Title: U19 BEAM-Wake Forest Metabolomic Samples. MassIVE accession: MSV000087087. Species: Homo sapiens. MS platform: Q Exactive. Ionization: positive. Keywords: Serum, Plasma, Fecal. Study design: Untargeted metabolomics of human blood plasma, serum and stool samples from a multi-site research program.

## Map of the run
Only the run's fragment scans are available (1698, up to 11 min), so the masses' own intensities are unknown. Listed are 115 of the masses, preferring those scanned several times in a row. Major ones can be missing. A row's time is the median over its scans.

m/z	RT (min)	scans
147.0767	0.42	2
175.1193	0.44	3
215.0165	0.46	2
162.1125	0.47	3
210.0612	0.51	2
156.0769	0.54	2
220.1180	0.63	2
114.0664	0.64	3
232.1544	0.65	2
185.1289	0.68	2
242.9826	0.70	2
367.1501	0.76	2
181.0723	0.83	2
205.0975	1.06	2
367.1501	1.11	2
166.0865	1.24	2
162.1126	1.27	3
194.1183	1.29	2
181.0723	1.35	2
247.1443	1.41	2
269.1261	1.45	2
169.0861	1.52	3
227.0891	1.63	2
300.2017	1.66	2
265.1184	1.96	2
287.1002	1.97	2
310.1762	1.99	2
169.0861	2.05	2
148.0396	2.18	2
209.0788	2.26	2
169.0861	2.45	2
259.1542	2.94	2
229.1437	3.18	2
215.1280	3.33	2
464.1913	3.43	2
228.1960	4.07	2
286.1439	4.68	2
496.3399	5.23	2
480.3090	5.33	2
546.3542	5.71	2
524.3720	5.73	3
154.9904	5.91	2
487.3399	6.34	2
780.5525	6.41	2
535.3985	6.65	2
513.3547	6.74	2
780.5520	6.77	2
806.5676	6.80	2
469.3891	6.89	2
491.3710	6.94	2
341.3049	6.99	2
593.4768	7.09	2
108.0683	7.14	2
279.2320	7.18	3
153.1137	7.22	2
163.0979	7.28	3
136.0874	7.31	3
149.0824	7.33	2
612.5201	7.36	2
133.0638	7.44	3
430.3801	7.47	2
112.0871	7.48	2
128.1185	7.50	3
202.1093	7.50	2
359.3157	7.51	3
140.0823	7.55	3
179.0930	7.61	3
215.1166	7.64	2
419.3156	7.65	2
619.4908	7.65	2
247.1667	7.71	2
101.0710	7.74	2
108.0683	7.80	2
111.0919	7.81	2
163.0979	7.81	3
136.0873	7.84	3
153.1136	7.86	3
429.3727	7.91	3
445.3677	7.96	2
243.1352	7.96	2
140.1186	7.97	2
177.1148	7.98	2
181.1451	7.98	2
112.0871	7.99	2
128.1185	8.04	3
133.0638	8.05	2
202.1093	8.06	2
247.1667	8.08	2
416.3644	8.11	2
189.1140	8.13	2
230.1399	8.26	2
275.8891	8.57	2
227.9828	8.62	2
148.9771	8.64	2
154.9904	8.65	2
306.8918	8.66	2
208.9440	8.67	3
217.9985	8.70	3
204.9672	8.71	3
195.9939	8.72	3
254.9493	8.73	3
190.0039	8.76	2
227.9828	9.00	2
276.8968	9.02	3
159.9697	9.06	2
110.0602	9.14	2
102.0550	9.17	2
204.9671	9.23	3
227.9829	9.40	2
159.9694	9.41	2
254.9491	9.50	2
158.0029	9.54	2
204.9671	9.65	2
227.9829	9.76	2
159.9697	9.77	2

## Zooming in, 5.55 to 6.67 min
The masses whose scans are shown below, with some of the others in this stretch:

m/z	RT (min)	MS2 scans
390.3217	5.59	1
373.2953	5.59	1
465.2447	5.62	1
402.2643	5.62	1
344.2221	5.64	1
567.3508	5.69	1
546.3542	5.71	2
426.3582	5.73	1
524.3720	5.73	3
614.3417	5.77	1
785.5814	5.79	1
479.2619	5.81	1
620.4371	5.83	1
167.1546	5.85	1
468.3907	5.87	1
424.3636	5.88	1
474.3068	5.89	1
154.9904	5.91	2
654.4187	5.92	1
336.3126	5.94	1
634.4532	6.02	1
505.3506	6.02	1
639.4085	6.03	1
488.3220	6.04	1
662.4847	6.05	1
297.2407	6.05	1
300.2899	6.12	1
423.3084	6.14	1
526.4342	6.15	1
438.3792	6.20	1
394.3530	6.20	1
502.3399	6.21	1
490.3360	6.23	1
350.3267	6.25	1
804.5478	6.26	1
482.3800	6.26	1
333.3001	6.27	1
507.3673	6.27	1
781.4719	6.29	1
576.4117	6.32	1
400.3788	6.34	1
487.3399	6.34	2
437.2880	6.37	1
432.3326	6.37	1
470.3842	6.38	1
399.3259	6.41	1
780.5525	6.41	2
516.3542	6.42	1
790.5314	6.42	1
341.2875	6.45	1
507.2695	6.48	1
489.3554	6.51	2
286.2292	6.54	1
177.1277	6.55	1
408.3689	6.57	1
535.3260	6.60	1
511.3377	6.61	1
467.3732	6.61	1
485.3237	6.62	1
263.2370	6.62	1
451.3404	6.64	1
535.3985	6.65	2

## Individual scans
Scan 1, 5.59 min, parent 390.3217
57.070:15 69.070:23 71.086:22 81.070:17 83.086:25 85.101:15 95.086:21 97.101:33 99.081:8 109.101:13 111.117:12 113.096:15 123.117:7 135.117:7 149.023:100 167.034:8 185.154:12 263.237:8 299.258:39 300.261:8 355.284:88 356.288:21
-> Ion C21H44NO5+, likely [M+NH4]+ of C21H40O5; structure open. (p = 0.99).
Peak formulas, by exact mass:
m/z 57.070 C4H9+
m/z 69.070 C5H9+
m/z 71.086 C5H11+
m/z 81.070 C6H9+
m/z 83.086 C6H11+
m/z 85.101 C6H13+
m/z 95.086 C7H11+
m/z 97.101 C7H13+
m/z 99.081 C6H11O+
m/z 109.101 C8H13+
m/z 111.117 C8H15+
m/z 113.096 C7H13O+
m/z 123.117 C9H15+
m/z 135.117 C10H15+
m/z 185.154 C11H21O2+
m/z 263.237 C18H31O+
m/z 299.258 C18H35O3+
m/z 355.284 C21H39O4+

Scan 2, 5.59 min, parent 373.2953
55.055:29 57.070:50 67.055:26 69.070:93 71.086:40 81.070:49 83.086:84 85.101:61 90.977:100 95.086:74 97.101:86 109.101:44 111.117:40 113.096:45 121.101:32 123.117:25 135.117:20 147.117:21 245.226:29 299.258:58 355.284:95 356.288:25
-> Elutes with scan 1, and the two masses fit one molecule, C21H40O5, as [M+NH4]+ there and [M+H]+ here. The ion is then C21H41O5+.
Peak formulas, by exact mass:
m/z 55.055 C4H7+
m/z 57.070 C4H9+
m/z 67.055 C5H7+
m/z 69.070 C5H9+
m/z 71.086 C5H11+
m/z 81.070 C6H9+
m/z 83.086 C6H11+
m/z 85.101 C6H13+
m/z 95.086 C7H11+
m/z 97.101 C7H13+
m/z 109.101 C8H13+
m/z 111.117 C8H15+
m/z 113.096 C7H13O+
m/z 121.101 C9H13+
m/z 123.117 C9H15+
m/z 135.117 C10H15+
m/z 147.117 C11H15+
m/z 245.226 C18H29+
m/z 299.258 C18H35O3+
m/z 355.284 C21H39O4+

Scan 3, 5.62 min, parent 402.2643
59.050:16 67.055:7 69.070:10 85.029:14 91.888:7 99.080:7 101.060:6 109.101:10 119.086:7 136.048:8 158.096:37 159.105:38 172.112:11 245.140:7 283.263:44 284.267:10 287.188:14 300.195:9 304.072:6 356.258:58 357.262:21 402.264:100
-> Ion C24H36NO4+, likely [M+H]+ of C24H35NO4; structure open. (p = 0.79).
Peak formulas, by exact mass:
m/z 59.050 C3H7O+
m/z 67.055 C5H7+
m/z 69.070 C5H9+
m/z 85.029 C4H5O2+
m/z 99.080 C6H11O+
m/z 101.060 C5H9O2+
m/z 109.101 C8H13+
m/z 119.086 C9H11+
m/z 158.096 C11H12N+
m/z 159.105 C11H13N+•
m/z 172.112 C12H14N+
m/z 287.188 C18H25NO2+•
m/z 356.258 C23H34NO2+
m/z 402.264 C24H36NO4+ (precursor)

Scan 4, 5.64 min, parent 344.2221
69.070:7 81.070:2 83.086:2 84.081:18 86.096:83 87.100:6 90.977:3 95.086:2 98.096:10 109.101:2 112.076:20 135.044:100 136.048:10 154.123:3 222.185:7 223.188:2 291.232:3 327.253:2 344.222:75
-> Piperolein B, C21H29NO3, [M+H]+, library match (level 2). SMILES O=C(CCCCCCC=Cc1ccc2c(c1)OCO2)N1CCCCC1. Belongs to Benzodioxoles.
Peak formulas, by exact mass:
m/z 69.070 C5H9+
m/z 84.081 C5H10N+ tetrahydropyridinium (piperidine type)
m/z 86.096 C5H12N+ from *N1CCCCC1
m/z 98.096 C6H12N+
m/z 112.076 C6H10NO+ from *C(=O)N1CCCCC1
m/z 135.044 C8H7O2+
m/z 154.123 C9H16NO+ from *CCCC(=O)N1CCCCC1
m/z 222.185 C14H24NO+ from *C=CCCCCCCC(=O)N1CCCCC1
m/z 344.222 C21H30NO3+ (precursor)

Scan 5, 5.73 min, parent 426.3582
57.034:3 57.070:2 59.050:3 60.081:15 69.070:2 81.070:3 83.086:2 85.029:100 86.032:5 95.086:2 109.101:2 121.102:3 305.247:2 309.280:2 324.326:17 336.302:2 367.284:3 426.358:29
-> The ion is C25H48NO4+. (p = 1.00). Class: Fatty Acyls.
Peak formulas, by exact mass:
m/z 60.081 C3H10N+
m/z 85.029 C4H5O2+
m/z 324.326 C21H42NO+
m/z 426.358 C25H48NO4+ (precursor)

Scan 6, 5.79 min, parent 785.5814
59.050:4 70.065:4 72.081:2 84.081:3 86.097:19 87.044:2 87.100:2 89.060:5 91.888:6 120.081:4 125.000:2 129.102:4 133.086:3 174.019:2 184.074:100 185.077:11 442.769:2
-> Fragments with one fitting formula: 89.060 C4H9O2+, 86.097 C5H12N+.

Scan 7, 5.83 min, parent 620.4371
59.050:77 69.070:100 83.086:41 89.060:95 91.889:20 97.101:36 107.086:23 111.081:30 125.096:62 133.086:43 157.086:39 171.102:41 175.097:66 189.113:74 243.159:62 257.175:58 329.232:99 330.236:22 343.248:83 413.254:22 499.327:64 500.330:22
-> Ion C32H62NO10+, likely [M+NH4]+ of C32H58O10; structure open. (p = 0.91).
Peak formulas, by exact mass:
m/z 59.050 C3H7O+
m/z 69.070 C5H9+
m/z 83.086 C6H11+
m/z 89.060 C4H9O2+
m/z 97.101 C7H13+
m/z 107.086 C8H11+
m/z 111.081 C7H11O+
m/z 125.096 C8H13O+
m/z 133.086 C6H13O3+
m/z 157.086 C8H13O3+
m/z 171.102 C9H15O3+
m/z 175.097 C8H15O4+
m/z 189.113 C9H17O4+
m/z 243.159 C13H23O4+
m/z 257.175 C14H25O4+
m/z 329.232 C18H33O5+
m/z 343.248 C19H35O5+

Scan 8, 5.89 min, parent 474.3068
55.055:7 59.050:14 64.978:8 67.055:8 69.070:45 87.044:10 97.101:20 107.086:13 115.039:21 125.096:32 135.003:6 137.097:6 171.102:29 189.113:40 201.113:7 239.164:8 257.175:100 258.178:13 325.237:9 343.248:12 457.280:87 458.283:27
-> Ion C24H44NO8+, likely [M+NH4]+ of C24H40O8; structure open. (p = 0.98).
Peak formulas, by exact mass:
m/z 55.055 C4H7+
m/z 59.050 C3H7O+
m/z 67.055 C5H7+
m/z 69.070 C5H9+
m/z 87.044 C4H7O2+
m/z 97.101 C7H13+
m/z 107.086 C8H11+
m/z 115.039 C5H7O3+
m/z 125.096 C8H13O+
m/z 137.097 C9H13O+
m/z 171.102 C9H15O3+
m/z 189.113 C9H17O4+
m/z 201.113 C10H17O4+
m/z 239.164 C14H23O3+
m/z 257.175 C14H25O4+
m/z 325.237 C19H33O4+
m/z 343.248 C19H35O5+
m/z 457.280 C24H41O8+

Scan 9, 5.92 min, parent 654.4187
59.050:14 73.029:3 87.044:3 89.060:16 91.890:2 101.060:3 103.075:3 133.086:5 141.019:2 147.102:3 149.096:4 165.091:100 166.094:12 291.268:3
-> Ion C35H60NO10+, likely [M+NH4]+ of C35H56O10; structure open. (p = 0.96). Class: Prenol lipids.
Peak formulas, by exact mass:
m/z 59.050 C3H7O+
m/z 165.091 C10H13O2+

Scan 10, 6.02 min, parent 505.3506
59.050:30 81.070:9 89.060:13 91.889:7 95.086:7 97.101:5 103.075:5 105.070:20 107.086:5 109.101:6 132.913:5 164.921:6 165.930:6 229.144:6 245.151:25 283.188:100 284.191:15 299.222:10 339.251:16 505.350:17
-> Ion C28H50NaO6+, likely [M+Na]+ of C28H50O6; structure open. Another ion of the same compound would help confirm this. (p = 0.90).
Peak formulas, by exact mass:
m/z 59.050 C3H7O+
m/z 81.070 C6H9+
m/z 95.086 C7H11+
m/z 97.101 C7H13+
m/z 103.075 C5H11O2+
m/z 105.070 C8H9+
m/z 107.086 C8H11+
m/z 109.101 C8H13+
m/z 229.144 C12H21O4+
m/z 245.151 C14H22NaO2+
m/z 283.188 C14H28NaO4+
m/z 299.222 C17H31O4+
m/z 339.251 C18H36NaO4+
m/z 505.350 C28H50NaO6+ (precursor)

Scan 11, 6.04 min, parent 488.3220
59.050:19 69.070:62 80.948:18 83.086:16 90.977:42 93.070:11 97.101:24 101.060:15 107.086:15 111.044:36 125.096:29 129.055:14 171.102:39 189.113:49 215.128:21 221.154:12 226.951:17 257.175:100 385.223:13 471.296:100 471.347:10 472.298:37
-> Ion C25H46NO8+, likely [M+NH4]+ of C25H42O8; structure open. (p = 0.92).
Candidates for C25H42O8 [M+NH4]+, with the chance of each:
0.10 CC1(C)COC(=O)CCCCCCCC(=O)OCC(C)(C)COC(=O)CCCCC(=O)OC1 (in silico)
0.90 something else
Peak formulas, by exact mass:
m/z 59.050 C3H7O+
m/z 69.070 C5H9+
m/z 83.086 C6H11+
m/z 93.070 C7H9+
m/z 97.101 C7H13+
m/z 101.060 C5H9O2+
m/z 107.086 C8H11+
m/z 111.044 C6H7O2+
m/z 125.096 C8H13O+
m/z 129.055 C6H9O3+
m/z 171.102 C9H15O3+
m/z 189.113 C9H17O4+
m/z 215.128 C11H19O4+
m/z 221.154 C14H21O2+
m/z 257.175 C14H25O4+
m/z 385.223 C20H33O7+
m/z 471.296 C25H43O8+

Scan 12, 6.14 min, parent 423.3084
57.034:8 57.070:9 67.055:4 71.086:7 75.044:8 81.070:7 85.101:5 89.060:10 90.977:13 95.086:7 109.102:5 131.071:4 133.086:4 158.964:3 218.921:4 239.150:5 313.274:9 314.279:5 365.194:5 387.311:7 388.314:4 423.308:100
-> Fragments with one fitting formula: 133.086 C6H13O3+, 131.071 C6H11O3+, 109.102 C8H13+, 95.086 C7H11+, 89.060 C4H9O2+, 85.101 C6H13+, 81.070 C6H9+, 75.044 C3H7O2+, 71.086 C5H11+, 67.055 C5H7+, 57.070 C4H9+, 57.034 C3H5O+. Possible markers: 133.086 (polyethylene glycol unit), 89.060 (polyethylene glycol unit).

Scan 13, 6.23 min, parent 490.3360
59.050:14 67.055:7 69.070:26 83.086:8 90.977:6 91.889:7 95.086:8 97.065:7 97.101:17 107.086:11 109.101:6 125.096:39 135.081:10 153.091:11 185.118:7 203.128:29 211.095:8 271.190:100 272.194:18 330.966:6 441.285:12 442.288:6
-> Ion C25H48NO8+, likely [M+NH4]+ of C25H44O8; structure open. (p = 0.95). Class: Fatty Acyls.
Candidates for C25H44O8 [M+NH4]+, with the chance of each:
0.17 COC(=O)CCCCCCCC(=O)OCC(C)(C)COC(=O)CCCCCCCC(=O)OC (in silico)
0.83 something else
Peak formulas, by exact mass:
m/z 59.050 C3H7O+
m/z 67.055 C5H7+
m/z 69.070 C5H9+
m/z 83.086 C6H11+
m/z 95.086 C7H11+
m/z 97.065 C6H9O+
m/z 97.101 C7H13+
m/z 107.086 C8H11+
m/z 109.101 C8H13+
m/z 125.096 C8H13O+
m/z 135.081 C9H11O+
m/z 153.091 C9H13O2+
m/z 185.118 C10H17O3+
m/z 203.128 C10H19O4+
m/z 271.190 C15H27O4+
m/z 441.285 C24H41O7+

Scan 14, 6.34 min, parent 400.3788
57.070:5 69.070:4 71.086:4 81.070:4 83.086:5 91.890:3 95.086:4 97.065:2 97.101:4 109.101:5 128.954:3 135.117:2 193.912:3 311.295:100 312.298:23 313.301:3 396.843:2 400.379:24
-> Tentatively 2-hydroxyethyl-dimethyl-(2-octadecanoyloxyethyl)azanium, CCCCCCCCCCCCCCCCCC(=O)OCC[N+](C)(C)CCO or a related isomer (C24H50NO3, [M]+). (p = 0.56).
Peak formulas, by exact mass:
m/z 57.070 C4H9+
m/z 69.070 C5H9+
m/z 71.086 C5H11+
m/z 81.070 C6H9+
m/z 83.086 C6H11+
m/z 95.086 C7H11+
m/z 97.101 C7H13+
m/z 109.101 C8H13+
m/z 311.295 C20H39O2+
m/z 400.379 C24H50NO3+ (precursor)

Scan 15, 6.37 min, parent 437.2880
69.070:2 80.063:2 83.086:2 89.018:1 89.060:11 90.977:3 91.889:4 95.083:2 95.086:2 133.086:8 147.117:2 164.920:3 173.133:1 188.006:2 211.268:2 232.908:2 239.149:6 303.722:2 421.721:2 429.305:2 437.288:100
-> Ion C23H42NaO6+, likely [M+Na]+ of C23H42O6; structure open. (p = 0.93). Class: Fatty Acyls. Another ion of the same compound would help confirm this.
Peak formulas, by exact mass:
m/z 69.070 C5H9+
m/z 83.086 C6H11+
m/z 95.086 C7H11+
m/z 147.117 C11H15+
m/z 173.133 C13H17+
m/z 239.149 C10H23O6+
m/z 437.288 C23H42NaO6+ (precursor)

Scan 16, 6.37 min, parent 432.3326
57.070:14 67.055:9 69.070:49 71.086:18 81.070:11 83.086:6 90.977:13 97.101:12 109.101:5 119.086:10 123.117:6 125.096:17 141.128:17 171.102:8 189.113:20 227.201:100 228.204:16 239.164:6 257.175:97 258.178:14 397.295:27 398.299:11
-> Appears at about the same time as scan 15, and together they fit one molecule, C23H42O6, as [M+Na]+ there and [M+NH4]+ here. That would make the ion C23H46NO6+.
Candidates for C23H42O6 [M+NH4]+, with the chance of each:
0.17 CCCCCCCCC(=O)OCC(C)(C)COC(=O)CCCCCCCC(=O)O (in silico)
0.83 something else
Peak formulas, by exact mass:
m/z 57.070 C4H9+
m/z 67.055 C5H7+
m/z 69.070 C5H9+
m/z 71.086 C5H11+
m/z 81.070 C6H9+
m/z 83.086 C6H11+
m/z 97.101 C7H13+
m/z 109.101 C8H13+
m/z 119.086 C9H11+
m/z 123.117 C9H15+
m/z 125.096 C8H13O+
m/z 141.128 C9H17O+
m/z 171.102 C9H15O3+
m/z 189.113 C9H17O4+
m/z 227.201 C14H27O2+
m/z 257.175 C14H25O4+
m/z 397.295 C23H41O5+

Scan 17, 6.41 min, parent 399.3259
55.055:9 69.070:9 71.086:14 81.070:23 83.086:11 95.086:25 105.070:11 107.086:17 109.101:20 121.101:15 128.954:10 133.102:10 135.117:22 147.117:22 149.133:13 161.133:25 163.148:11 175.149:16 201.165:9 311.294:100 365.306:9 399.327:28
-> The ion is C27H43O2+. (p = 0.98).
Peak formulas, by exact mass:
m/z 55.055 C4H7+
m/z 69.070 C5H9+
m/z 71.086 C5H11+
m/z 81.070 C6H9+
m/z 83.086 C6H11+
m/z 95.086 C7H11+
m/z 105.070 C8H9+
m/z 107.086 C8H11+
m/z 109.101 C8H13+
m/z 121.101 C9H13+
m/z 133.102 C10H13+
m/z 135.117 C10H15+
m/z 147.117 C11H15+
m/z 149.133 C11H17+
m/z 161.133 C12H17+
m/z 163.148 C12H19+
m/z 175.149 C13H19+
m/z 201.165 C15H21+
m/z 311.294 C20H39O2+
m/z 399.327 C27H43O2+ (precursor)

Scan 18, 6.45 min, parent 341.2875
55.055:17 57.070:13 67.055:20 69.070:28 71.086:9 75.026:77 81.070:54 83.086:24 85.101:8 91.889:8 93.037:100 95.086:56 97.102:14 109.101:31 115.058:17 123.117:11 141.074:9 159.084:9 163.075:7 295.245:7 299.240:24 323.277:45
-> Precursor loses H2O to 323.277, C3H6 to 299.240. Tentative formulas, best first: C21H41OS+, score 0.74. If C21H41OS+: peaks explained: 323.277 C21H39S+, 299.240 C18H35OS+, 295.245 C19H35S+, 159.084 C8H15OS+, 141.074 C8H13S+, 123.117 C9H15+, 115.058 C6H11S+, 109.101 C8H13+, 97.102 C7H13+, 95.086 C7H11+, 93.037 C3H9OS+, 85.101 C6H13+, 83.086 C6H11+, 81.070 C6H9+, 75.026 C3H7S+, 71.086 C5H11+, 69.070 C5H9+, 67.055 C5H7+, 57.070 C4H9+, 55.055 C4H7+.

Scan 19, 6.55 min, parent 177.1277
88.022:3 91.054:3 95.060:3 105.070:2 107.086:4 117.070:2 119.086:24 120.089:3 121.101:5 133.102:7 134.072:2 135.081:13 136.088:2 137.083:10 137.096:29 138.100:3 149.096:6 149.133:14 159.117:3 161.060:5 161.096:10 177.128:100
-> The ion is C12H17O+. (p = 0.99).
Peak formulas, by exact mass:
m/z 91.054 C7H7+
m/z 105.070 C8H9+
m/z 107.086 C8H11+
m/z 117.070 C9H9+
m/z 119.086 C9H11+
m/z 121.101 C9H13+
m/z 133.102 C10H13+
m/z 135.081 C9H11O+
m/z 137.096 C9H13O+
m/z 149.096 C10H13O+
m/z 149.133 C11H17+
m/z 159.117 C12H15+
m/z 161.096 C11H13O+
m/z 177.128 C12H17O+ (precursor)

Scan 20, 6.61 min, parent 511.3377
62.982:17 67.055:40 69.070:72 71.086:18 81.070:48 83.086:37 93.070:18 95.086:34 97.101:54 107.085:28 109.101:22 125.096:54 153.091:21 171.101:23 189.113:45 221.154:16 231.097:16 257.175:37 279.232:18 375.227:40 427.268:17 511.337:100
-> Tentative formulas, best first: C27H47N2O7+, score 0.61. If C27H47N2O7+: peaks explained: 279.232 C18H31O2+, 257.175 C14H25O4+, 221.154 C14H21O2+, 189.113 C9H17O4+, 171.101 C9H15O3+, 153.091 C9H13O2+, 125.096 C8H13O+, 109.101 C8H13+, 107.085 C8H11+, 97.101 C7H13+, 95.086 C7H11+, 93.070 C7H9+, 83.086 C6H11+, 81.070 C6H9+, 71.086 C5H11+, 69.070 C5H9+, 67.055 C5H7+.

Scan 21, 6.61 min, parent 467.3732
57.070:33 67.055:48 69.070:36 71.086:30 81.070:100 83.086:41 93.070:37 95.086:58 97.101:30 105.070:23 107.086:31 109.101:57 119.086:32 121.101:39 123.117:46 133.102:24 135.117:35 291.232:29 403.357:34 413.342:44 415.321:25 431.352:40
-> The ion is C28H51O5+. (p = 0.99).
Peak formulas, by exact mass:
m/z 57.070 C4H9+
m/z 67.055 C5H7+
m/z 69.070 C5H9+
m/z 71.086 C5H11+
m/z 81.070 C6H9+
m/z 83.086 C6H11+
m/z 93.070 C7H9+
m/z 95.086 C7H11+
m/z 97.101 C7H13+
m/z 105.070 C8H9+
m/z 107.086 C8H11+
m/z 109.101 C8H13+
m/z 119.086 C9H11+
m/z 121.101 C9H13+
m/z 123.117 C9H15+
m/z 133.102 C10H13+
m/z 135.117 C10H15+
m/z 291.232 C19H31O2+
m/z 403.357 C27H47O2+
m/z 413.342 C28H45O2+
m/z 415.321 C27H43O3+
m/z 431.352 C28H47O3+

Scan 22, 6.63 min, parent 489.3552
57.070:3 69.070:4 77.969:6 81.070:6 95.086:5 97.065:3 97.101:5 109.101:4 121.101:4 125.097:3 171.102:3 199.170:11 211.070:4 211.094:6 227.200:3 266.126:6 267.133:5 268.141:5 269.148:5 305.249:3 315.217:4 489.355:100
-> The ion is C28H50NaO5+. Another ion of the same compound would help confirm this. (p = 0.97).
Peak formulas, by exact mass:
m/z 57.070 C4H9+
m/z 69.070 C5H9+
m/z 81.070 C6H9+
m/z 95.086 C7H11+
m/z 97.065 C6H9O+
m/z 97.101 C7H13+
m/z 109.101 C8H13+
m/z 121.101 C9H13+
m/z 125.097 C8H13O+
m/z 171.102 C9H15O3+
m/z 199.170 C12H23O2+
m/z 211.094 C9H16NaO4+
m/z 227.200 C14H27O2+
m/z 305.249 C20H33O2+
m/z 315.217 C17H31O5+
m/z 489.355 C28H50NaO5+ (precursor)

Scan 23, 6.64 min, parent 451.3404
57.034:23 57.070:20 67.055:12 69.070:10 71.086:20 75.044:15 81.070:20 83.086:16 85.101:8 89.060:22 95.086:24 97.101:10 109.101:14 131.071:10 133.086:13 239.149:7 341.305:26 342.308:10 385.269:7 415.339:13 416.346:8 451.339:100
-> Fragments with one fitting formula: 133.086 C6H13O3+, 131.071 C6H11O3+, 109.101 C8H13+, 97.101 C7H13+, 95.086 C7H11+, 89.060 C4H9O2+, 85.101 C6H13+, 83.086 C6H11+, 81.070 C6H9+, 75.044 C3H7O2+, 71.086 C5H11+, 69.070 C5H9+, 67.055 C5H7+, 57.070 C4H9+, 57.034 C3H5O+. Possible markers: 133.086 (polyethylene glycol unit), 89.060 (polyethylene glycol unit).

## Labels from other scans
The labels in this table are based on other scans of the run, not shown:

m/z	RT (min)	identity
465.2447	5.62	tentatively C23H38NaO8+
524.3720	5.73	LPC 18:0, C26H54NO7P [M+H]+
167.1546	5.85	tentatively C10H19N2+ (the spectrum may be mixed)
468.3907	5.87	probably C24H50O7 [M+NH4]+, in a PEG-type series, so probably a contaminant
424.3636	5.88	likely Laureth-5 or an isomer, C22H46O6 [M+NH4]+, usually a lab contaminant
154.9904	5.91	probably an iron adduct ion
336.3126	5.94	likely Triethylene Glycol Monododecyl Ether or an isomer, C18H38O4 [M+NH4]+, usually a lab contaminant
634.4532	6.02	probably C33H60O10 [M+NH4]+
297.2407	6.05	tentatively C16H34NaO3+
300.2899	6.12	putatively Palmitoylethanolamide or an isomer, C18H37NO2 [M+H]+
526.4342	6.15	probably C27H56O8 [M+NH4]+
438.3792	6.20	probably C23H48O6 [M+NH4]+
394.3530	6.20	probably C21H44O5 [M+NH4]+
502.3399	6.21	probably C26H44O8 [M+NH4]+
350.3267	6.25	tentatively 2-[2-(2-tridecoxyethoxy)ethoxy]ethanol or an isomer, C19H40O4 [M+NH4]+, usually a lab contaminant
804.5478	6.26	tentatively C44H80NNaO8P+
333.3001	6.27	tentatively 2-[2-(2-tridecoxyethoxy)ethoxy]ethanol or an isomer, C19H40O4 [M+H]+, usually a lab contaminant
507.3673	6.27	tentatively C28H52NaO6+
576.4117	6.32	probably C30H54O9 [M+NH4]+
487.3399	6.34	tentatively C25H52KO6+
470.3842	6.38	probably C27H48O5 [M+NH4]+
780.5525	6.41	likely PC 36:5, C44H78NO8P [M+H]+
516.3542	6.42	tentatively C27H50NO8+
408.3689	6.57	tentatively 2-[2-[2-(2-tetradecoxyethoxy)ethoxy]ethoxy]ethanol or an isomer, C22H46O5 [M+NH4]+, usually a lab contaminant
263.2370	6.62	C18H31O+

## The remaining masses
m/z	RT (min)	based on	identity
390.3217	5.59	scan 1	probably C21H40O5 [M+NH4]+
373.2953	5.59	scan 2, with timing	probably [M+H]+ of the molecule that gives 390.3217 (C21H40O5)
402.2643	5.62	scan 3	probably C24H35NO4 [M+H]+
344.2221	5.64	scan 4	putatively Piperolein B, C21H29NO3 [M+H]+
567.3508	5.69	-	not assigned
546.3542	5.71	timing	probably [M+Na]+ of the molecule that gives 524.3720 (LPC 18:0)
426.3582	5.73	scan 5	C25H48NO4+
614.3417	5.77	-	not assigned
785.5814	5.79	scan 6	not assigned
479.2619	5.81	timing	probably [M+Na]+ of the molecule that gives 474.3068 (C24H40O8)
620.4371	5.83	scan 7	probably C32H58O10 [M+NH4]+
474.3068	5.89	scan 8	probably C24H40O8 [M+NH4]+
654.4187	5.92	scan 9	probably C35H56O10 [M+NH4]+
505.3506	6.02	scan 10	probably C28H50O6 [M+Na]+
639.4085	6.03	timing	probably [M+Na]+ of the molecule that gives 634.4532 (C33H60O10)
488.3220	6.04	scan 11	probably C25H42O8 [M+NH4]+
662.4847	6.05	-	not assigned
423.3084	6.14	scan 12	not assigned
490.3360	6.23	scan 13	probably C25H44O8 [M+NH4]+
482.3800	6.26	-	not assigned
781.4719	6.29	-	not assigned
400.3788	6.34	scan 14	tentatively 2-hydroxyethyl-dimethyl-(2-octadecanoyloxyethyl)azanium or an isomer, C24H50NO3 [M]+, usually a lab contaminant
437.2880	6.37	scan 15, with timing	probably [M+Na]+ of the molecule that gives 432.3326 (C23H42O6)
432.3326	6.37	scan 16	probably C23H42O6 [M+NH4]+
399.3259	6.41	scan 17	C27H43O2+
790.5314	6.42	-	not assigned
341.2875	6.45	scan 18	not assigned
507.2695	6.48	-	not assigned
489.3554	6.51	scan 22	probably C28H50NaO5+
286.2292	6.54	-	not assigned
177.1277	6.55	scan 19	C12H17O+
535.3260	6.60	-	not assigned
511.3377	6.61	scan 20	not assigned
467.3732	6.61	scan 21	C28H51O5+
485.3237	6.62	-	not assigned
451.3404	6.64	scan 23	not assigned
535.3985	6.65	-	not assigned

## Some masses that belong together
- At 5.59 min, 2 masses probably come from one molecule, C21H40O5: 390.3217 [M+NH4]+ and 373.2953 [M+H]+.
- At 5.73 min, 2 masses probably come from one molecule, LPC 18:0 (C26H54NO7P): 524.3720 [M+H]+ and 546.3542 [M+Na]+.
- At 5.89 min, 2 masses probably come from one molecule, C24H40O8: 474.3068 [M+NH4]+ and 479.2619 [M+Na]+.
- At 6.02 min, 2 masses probably come from one molecule, C33H60O10: 634.4532 [M+NH4]+ and 639.4085 [M+Na]+.
- At 6.37 min, 2 masses probably come from one molecule, C23H42O6: 432.3326 [M+NH4]+ and 437.2880 [M+Na]+.